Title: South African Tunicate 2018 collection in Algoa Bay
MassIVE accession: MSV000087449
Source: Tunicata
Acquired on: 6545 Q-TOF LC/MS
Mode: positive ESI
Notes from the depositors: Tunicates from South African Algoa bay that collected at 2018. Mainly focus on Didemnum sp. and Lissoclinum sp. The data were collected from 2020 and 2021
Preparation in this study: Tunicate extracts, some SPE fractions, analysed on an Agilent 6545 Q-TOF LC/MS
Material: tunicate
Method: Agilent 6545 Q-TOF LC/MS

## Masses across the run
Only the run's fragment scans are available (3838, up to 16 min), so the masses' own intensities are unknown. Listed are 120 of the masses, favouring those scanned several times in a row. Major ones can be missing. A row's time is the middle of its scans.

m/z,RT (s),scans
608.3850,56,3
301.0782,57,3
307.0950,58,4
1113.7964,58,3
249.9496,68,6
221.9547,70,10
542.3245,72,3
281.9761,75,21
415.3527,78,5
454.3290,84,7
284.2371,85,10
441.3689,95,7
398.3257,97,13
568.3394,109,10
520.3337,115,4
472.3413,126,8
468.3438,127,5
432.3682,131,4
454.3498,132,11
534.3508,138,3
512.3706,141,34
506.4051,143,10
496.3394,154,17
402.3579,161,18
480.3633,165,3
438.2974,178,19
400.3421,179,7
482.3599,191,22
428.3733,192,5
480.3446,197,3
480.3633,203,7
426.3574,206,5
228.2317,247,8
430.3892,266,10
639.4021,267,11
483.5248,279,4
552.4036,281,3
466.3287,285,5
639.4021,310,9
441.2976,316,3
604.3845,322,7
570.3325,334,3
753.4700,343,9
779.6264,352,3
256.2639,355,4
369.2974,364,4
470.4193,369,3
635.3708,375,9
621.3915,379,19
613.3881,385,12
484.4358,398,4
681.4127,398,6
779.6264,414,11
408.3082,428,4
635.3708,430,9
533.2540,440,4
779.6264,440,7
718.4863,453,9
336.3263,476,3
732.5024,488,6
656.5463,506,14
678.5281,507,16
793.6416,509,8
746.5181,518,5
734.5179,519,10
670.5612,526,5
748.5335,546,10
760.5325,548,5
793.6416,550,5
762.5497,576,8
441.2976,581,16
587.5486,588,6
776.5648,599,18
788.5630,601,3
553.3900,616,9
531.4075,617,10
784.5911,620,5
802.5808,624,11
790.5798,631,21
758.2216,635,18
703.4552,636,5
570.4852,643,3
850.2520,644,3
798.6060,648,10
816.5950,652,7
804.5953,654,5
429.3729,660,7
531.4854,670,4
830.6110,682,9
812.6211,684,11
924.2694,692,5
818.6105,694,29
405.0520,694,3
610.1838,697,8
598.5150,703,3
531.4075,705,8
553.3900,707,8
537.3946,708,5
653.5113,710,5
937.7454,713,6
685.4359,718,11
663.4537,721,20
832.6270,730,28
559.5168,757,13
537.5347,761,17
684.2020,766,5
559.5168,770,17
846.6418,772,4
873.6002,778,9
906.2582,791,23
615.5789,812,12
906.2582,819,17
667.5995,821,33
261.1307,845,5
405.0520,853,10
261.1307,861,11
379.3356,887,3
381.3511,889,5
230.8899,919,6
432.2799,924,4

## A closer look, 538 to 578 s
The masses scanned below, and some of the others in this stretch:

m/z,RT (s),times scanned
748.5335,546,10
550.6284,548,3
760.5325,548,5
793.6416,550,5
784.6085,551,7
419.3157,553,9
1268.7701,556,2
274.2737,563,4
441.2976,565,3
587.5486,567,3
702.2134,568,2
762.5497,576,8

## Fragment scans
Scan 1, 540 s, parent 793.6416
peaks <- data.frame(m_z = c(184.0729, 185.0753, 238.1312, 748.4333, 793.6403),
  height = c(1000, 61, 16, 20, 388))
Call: Tentative composition C43H90N2O8P+.
Peak formulas, by exact mass: m/z 793.6403 C43H90N2O8P+ (precursor); m/z 184.0729 C5H15NO4P+

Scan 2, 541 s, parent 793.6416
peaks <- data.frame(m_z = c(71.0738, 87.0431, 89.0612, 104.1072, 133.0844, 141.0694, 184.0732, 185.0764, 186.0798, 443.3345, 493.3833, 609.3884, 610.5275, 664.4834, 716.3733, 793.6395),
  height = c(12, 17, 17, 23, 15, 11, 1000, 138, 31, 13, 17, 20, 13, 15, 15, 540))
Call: Likely formula C43H86NO8P ([M+NH4]+, ion C43H90N2O8P+). Likely class: Glycerophospholipids.
Peak formulas, by exact mass: m/z 793.6395 C43H90N2O8P+ (precursor); m/z 184.0732 C5H15NO4P+

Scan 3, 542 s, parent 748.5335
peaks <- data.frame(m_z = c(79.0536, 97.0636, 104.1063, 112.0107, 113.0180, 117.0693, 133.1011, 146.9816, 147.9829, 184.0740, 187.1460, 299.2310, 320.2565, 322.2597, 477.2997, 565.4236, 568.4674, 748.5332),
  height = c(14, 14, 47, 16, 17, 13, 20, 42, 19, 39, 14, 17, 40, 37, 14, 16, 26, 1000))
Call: Losses from the precursor: C6H12O6 to 568.4674. Low-mass fragments fit 133.1011 C10H13+, 117.0693 C9H9+, 104.1063 C5H14NO+, 79.0536 C6H7+. Possible markers: 104.1063 (choline).

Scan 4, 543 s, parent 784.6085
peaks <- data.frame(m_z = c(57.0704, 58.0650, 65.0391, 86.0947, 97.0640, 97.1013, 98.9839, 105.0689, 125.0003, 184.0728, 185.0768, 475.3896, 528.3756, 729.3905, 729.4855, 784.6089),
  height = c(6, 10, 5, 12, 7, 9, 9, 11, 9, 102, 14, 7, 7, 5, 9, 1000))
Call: Low-mass fragments fit 97.1013 C7H13+, 65.0391 C5H5+, 58.0650 C3H8N+, 57.0704 C4H9+.

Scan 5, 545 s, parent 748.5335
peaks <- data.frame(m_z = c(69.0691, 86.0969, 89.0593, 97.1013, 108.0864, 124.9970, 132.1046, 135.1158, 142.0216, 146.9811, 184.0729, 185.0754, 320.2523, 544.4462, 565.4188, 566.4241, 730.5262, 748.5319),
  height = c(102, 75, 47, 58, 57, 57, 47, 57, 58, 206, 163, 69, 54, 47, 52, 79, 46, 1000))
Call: Low-mass fragments fit 135.1158 C10H15+, 97.1013 C7H13+, 89.0593 C4H9O2+, 86.0969 C5H12N+, 69.0691 C5H9+. Possible markers: 89.0593 (polyethylene glycol unit).

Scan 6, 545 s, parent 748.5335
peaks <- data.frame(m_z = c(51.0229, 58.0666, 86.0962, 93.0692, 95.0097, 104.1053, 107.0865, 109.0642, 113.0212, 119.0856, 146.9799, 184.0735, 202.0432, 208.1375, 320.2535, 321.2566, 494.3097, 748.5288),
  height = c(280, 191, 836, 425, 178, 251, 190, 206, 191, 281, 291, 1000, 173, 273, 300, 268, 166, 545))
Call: Low-mass fragments fit 119.0856 C9H11+, 93.0692 C7H9+, 86.0962 C5H12N+, 51.0229 C4H3+.

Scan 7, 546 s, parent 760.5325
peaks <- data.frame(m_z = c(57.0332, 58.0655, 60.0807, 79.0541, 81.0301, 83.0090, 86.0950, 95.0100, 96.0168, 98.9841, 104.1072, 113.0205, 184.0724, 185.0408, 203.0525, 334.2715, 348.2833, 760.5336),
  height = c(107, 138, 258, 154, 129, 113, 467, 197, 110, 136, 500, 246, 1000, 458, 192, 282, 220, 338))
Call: Low-mass fragments fit 104.1072 C5H14NO+, 79.0541 C6H7+, 60.0807 C3H10N+, 58.0655 C3H8N+, 57.0332 C3H5O+. Possible markers: 104.1072 (choline).

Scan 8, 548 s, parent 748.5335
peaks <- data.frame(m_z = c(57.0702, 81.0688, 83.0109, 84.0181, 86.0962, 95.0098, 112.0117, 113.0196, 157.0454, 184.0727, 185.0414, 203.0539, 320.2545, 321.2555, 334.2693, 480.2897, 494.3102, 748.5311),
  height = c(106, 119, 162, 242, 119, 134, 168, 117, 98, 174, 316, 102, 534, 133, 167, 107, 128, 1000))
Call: Low-mass fragments fit 86.0962 C5H12N+, 57.0702 C4H9+.

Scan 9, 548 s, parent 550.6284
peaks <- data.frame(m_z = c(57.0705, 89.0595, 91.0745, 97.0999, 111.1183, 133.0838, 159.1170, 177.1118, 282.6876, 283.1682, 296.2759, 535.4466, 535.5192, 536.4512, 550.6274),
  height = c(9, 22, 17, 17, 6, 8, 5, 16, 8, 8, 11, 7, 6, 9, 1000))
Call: Tentative composition C38H80N+.

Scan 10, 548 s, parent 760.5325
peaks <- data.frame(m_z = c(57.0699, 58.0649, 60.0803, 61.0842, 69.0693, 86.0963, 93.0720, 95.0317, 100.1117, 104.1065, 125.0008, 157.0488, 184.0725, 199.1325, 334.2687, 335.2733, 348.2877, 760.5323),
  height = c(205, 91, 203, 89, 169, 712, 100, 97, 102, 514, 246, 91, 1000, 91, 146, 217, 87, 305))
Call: Low-mass fragments fit 104.1065 C5H14NO+, 100.1117 C6H14N+, 86.0963 C5H12N+, 69.0693 C5H9+, 60.0803 C3H10N+, 58.0649 C3H8N+, 57.0699 C4H9+. Possible markers: 104.1065 (choline).

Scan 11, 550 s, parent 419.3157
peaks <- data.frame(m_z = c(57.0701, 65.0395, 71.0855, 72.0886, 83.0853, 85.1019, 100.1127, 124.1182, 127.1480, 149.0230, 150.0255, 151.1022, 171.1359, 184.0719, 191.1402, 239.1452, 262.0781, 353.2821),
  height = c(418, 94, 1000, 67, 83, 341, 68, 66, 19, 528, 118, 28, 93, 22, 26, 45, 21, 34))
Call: Ranked ion formulas (unconfirmed): C26H43O4+, score 0.81. Assuming C26H43O4+: fragments: 149.0230 C8H5O3+, 85.1019 C6H13+, 83.0853 C6H11+, 71.0855 C5H11+, 65.0395 C5H5+, 57.0701 C4H9+. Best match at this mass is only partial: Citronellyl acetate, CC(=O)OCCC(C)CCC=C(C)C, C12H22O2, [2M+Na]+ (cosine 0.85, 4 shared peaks).

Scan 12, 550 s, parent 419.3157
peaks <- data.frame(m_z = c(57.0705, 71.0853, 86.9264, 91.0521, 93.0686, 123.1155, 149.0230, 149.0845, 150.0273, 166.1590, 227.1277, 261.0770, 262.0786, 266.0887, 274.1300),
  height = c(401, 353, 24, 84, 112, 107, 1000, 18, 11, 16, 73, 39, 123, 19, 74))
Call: Tentatively Diisononyl phthalate, CC(C)CCCCCCOC(=O)c1ccccc1C(=O)OCCCCCCC(C)C or a related isomer (C26H42O4, [M+H]+). Likely class: Benzene and substituted derivatives.
Peak formulas, by exact mass: m/z 227.1277 C12H19O4+; m/z 149.0230 C8H5O3+; m/z 71.0853 C5H11+; m/z 57.0705 C4H9+

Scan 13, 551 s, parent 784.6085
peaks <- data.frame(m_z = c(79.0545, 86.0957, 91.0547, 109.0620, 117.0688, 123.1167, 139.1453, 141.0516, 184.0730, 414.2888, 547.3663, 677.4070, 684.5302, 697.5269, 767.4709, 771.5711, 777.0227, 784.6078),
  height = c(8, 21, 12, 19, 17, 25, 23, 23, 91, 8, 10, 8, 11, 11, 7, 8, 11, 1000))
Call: Low-mass fragments fit 123.1167 C9H15+, 91.0547 C7H7+, 86.0957 C5H12N+, 79.0545 C6H7+.

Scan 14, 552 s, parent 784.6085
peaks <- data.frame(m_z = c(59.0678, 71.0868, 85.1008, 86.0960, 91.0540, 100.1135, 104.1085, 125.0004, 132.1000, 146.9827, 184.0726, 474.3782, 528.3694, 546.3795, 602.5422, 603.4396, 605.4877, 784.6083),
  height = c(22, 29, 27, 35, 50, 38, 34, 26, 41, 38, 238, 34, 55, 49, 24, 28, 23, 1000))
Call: Low-mass fragments fit 91.0540 C7H7+, 86.0960 C5H12N+, 85.1008 C6H13+. Possible markers: 91.0540 (benzyl or tropylium).

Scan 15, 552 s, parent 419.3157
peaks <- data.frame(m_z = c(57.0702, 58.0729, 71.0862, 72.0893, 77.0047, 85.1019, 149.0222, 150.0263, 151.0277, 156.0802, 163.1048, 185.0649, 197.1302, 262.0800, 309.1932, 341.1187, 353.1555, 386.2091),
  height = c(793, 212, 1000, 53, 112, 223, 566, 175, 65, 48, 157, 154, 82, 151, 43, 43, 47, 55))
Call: Likely formula C26H42O4 ([M+H]+, ion C26H43O4+). Likely class: Benzene and substituted derivatives. This scan alone may not settle the call.
Peak formulas, by exact mass: m/z 149.0222 C8H5O3+; m/z 85.1019 C6H13+; m/z 71.0862 C5H11+; m/z 57.0702 C4H9+

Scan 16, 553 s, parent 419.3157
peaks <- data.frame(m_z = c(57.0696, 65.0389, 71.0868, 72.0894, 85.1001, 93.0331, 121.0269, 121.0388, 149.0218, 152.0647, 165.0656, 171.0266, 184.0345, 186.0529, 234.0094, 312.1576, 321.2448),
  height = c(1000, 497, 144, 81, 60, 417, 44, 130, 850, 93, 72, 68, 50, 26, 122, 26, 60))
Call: Likely formula C26H42O4 ([M+H]+, ion C26H43O4+). Likely class: Benzene and substituted derivatives. This scan alone may not settle the call.
Possible structures for C26H42O4 [M+H]+ (probability): Diisononyl phthalate, CC(C)CCCCCCOC(=O)c1ccccc1C(=O)OCCCCCCC(C)C (0.10); Octyl decyl phthalate, CCCCCCCCCCOC(=O)c1ccccc1C(=O)OCCCCCCCC (0.07); Dinonyl phthalate, CCCCCCCCCOC(=O)c1ccccc1C(=O)OCCCCCCCCC (0.05); 2-(16-methylheptadecoxycarbonyl)benzoic acid, CC(C)CCCCCCCCCCCCCCCOC(=O)c1ccccc1C(=O)O (0.04); other (0.74)
Peak formulas, by exact mass: m/z 93.0331 C6H5O+; m/z 65.0389 C5H5+; m/z 57.0696 C4H9+

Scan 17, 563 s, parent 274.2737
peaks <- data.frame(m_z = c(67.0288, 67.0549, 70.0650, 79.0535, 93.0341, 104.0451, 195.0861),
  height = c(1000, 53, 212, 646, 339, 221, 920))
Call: Tentative composition C16H36NO2+. Much of the strong signal is not assigned to this ion.

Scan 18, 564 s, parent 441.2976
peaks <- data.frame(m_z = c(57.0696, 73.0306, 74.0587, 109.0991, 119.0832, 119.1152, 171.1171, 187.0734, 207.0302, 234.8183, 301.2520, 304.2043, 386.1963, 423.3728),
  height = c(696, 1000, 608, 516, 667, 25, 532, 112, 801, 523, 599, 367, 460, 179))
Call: Tentative composition C26H42NaO4+.

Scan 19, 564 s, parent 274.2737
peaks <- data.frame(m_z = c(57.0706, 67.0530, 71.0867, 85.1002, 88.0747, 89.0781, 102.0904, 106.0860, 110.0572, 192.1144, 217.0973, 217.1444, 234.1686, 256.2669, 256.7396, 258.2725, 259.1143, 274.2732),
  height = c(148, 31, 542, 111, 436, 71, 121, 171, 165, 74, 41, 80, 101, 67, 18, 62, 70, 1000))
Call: Composition C16H36NO2+; not identified further.

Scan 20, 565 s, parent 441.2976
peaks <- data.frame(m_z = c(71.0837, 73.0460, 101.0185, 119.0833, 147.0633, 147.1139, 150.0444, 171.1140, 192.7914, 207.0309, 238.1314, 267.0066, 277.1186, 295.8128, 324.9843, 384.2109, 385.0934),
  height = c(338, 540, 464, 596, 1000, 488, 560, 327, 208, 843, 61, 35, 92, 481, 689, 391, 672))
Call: Tentative composition C26H42NaO4+. Much of the strong signal is not assigned to this ion.

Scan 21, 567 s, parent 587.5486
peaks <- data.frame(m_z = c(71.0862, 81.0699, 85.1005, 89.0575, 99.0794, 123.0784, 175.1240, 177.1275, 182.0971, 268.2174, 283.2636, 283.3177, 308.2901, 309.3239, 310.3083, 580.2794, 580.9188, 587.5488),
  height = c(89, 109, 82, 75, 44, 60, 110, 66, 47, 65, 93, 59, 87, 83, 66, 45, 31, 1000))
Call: Tentative composition C36H72N2NaO2+. Another ion of the same compound would help confirm this.

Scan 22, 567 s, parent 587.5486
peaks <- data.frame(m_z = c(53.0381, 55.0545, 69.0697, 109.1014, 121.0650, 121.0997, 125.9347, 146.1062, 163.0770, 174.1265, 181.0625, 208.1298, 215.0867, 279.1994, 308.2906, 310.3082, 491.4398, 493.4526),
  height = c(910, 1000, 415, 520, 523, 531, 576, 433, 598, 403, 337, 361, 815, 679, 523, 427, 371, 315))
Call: Tentative composition C36H72N2NaO2+. Another ion of the same compound would help confirm this.

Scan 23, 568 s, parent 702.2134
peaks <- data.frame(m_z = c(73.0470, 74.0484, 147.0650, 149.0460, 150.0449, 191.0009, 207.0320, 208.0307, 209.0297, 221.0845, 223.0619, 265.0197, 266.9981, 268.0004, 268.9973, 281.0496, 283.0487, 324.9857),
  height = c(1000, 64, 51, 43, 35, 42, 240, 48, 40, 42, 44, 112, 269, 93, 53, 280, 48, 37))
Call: Likely siloxane background ion.

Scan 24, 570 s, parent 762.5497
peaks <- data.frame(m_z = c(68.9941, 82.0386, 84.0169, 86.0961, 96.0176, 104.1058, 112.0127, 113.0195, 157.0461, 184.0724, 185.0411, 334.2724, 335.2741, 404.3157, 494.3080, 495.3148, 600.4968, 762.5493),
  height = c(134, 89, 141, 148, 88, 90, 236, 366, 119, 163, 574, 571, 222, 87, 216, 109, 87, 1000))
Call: Losses from the precursor: C6H10O5 to 600.4968. Low-mass fragments fit 86.0961 C5H12N+.

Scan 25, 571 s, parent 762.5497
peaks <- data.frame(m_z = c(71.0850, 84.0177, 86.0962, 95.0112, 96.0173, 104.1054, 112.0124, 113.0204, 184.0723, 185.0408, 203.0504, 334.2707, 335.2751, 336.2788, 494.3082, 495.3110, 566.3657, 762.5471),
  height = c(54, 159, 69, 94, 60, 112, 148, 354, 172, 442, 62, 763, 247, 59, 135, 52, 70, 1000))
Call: Low-mass fragments fit 86.0962 C5H12N+, 71.0850 C5H11+.

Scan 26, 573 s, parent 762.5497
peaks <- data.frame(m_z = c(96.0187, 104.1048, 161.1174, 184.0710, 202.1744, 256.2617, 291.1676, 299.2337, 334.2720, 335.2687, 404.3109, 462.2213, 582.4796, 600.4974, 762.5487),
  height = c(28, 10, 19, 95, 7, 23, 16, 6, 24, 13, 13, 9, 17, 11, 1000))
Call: Losses from the precursor: C6H10O5 to 600.4974. Low-mass fragments fit 161.1174 C8H17O3+, 96.0187 C3H2N3O+.

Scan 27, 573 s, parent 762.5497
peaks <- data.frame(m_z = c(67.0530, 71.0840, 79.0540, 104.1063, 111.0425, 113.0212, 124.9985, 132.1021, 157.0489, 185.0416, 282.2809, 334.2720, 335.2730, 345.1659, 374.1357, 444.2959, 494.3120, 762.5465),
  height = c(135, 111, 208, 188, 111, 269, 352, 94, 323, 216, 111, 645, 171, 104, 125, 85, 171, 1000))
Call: Low-mass fragments fit 132.1021 C6H14NO2+, 104.1063 C5H14NO+, 79.0540 C6H7+. Possible markers: 104.1063 (choline).

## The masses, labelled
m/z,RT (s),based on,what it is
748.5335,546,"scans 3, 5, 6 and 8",unknown
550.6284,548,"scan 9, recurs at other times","tentatively C38H80N+ (perhaps background, or a peak's tail)"
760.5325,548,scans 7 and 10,unknown
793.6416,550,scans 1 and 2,probably C43H86NO8P [M+NH4]+
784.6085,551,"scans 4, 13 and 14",unknown
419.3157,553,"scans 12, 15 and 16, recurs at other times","tentatively Diisononyl phthalate or an isomer, C26H42O4 [M+H]+, usually a lab contaminant (perhaps background, or a peak's tail)"
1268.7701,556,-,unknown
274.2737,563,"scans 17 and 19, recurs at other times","tentatively C16H36NO2+ (the spectrum may be mixed) (perhaps background, or a peak's tail)"
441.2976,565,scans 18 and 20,tentatively C26H42NaO4+
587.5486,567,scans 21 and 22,tentatively C36H72N2NaO2+
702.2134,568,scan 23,probably a siloxane background ion
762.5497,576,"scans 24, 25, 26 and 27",unknown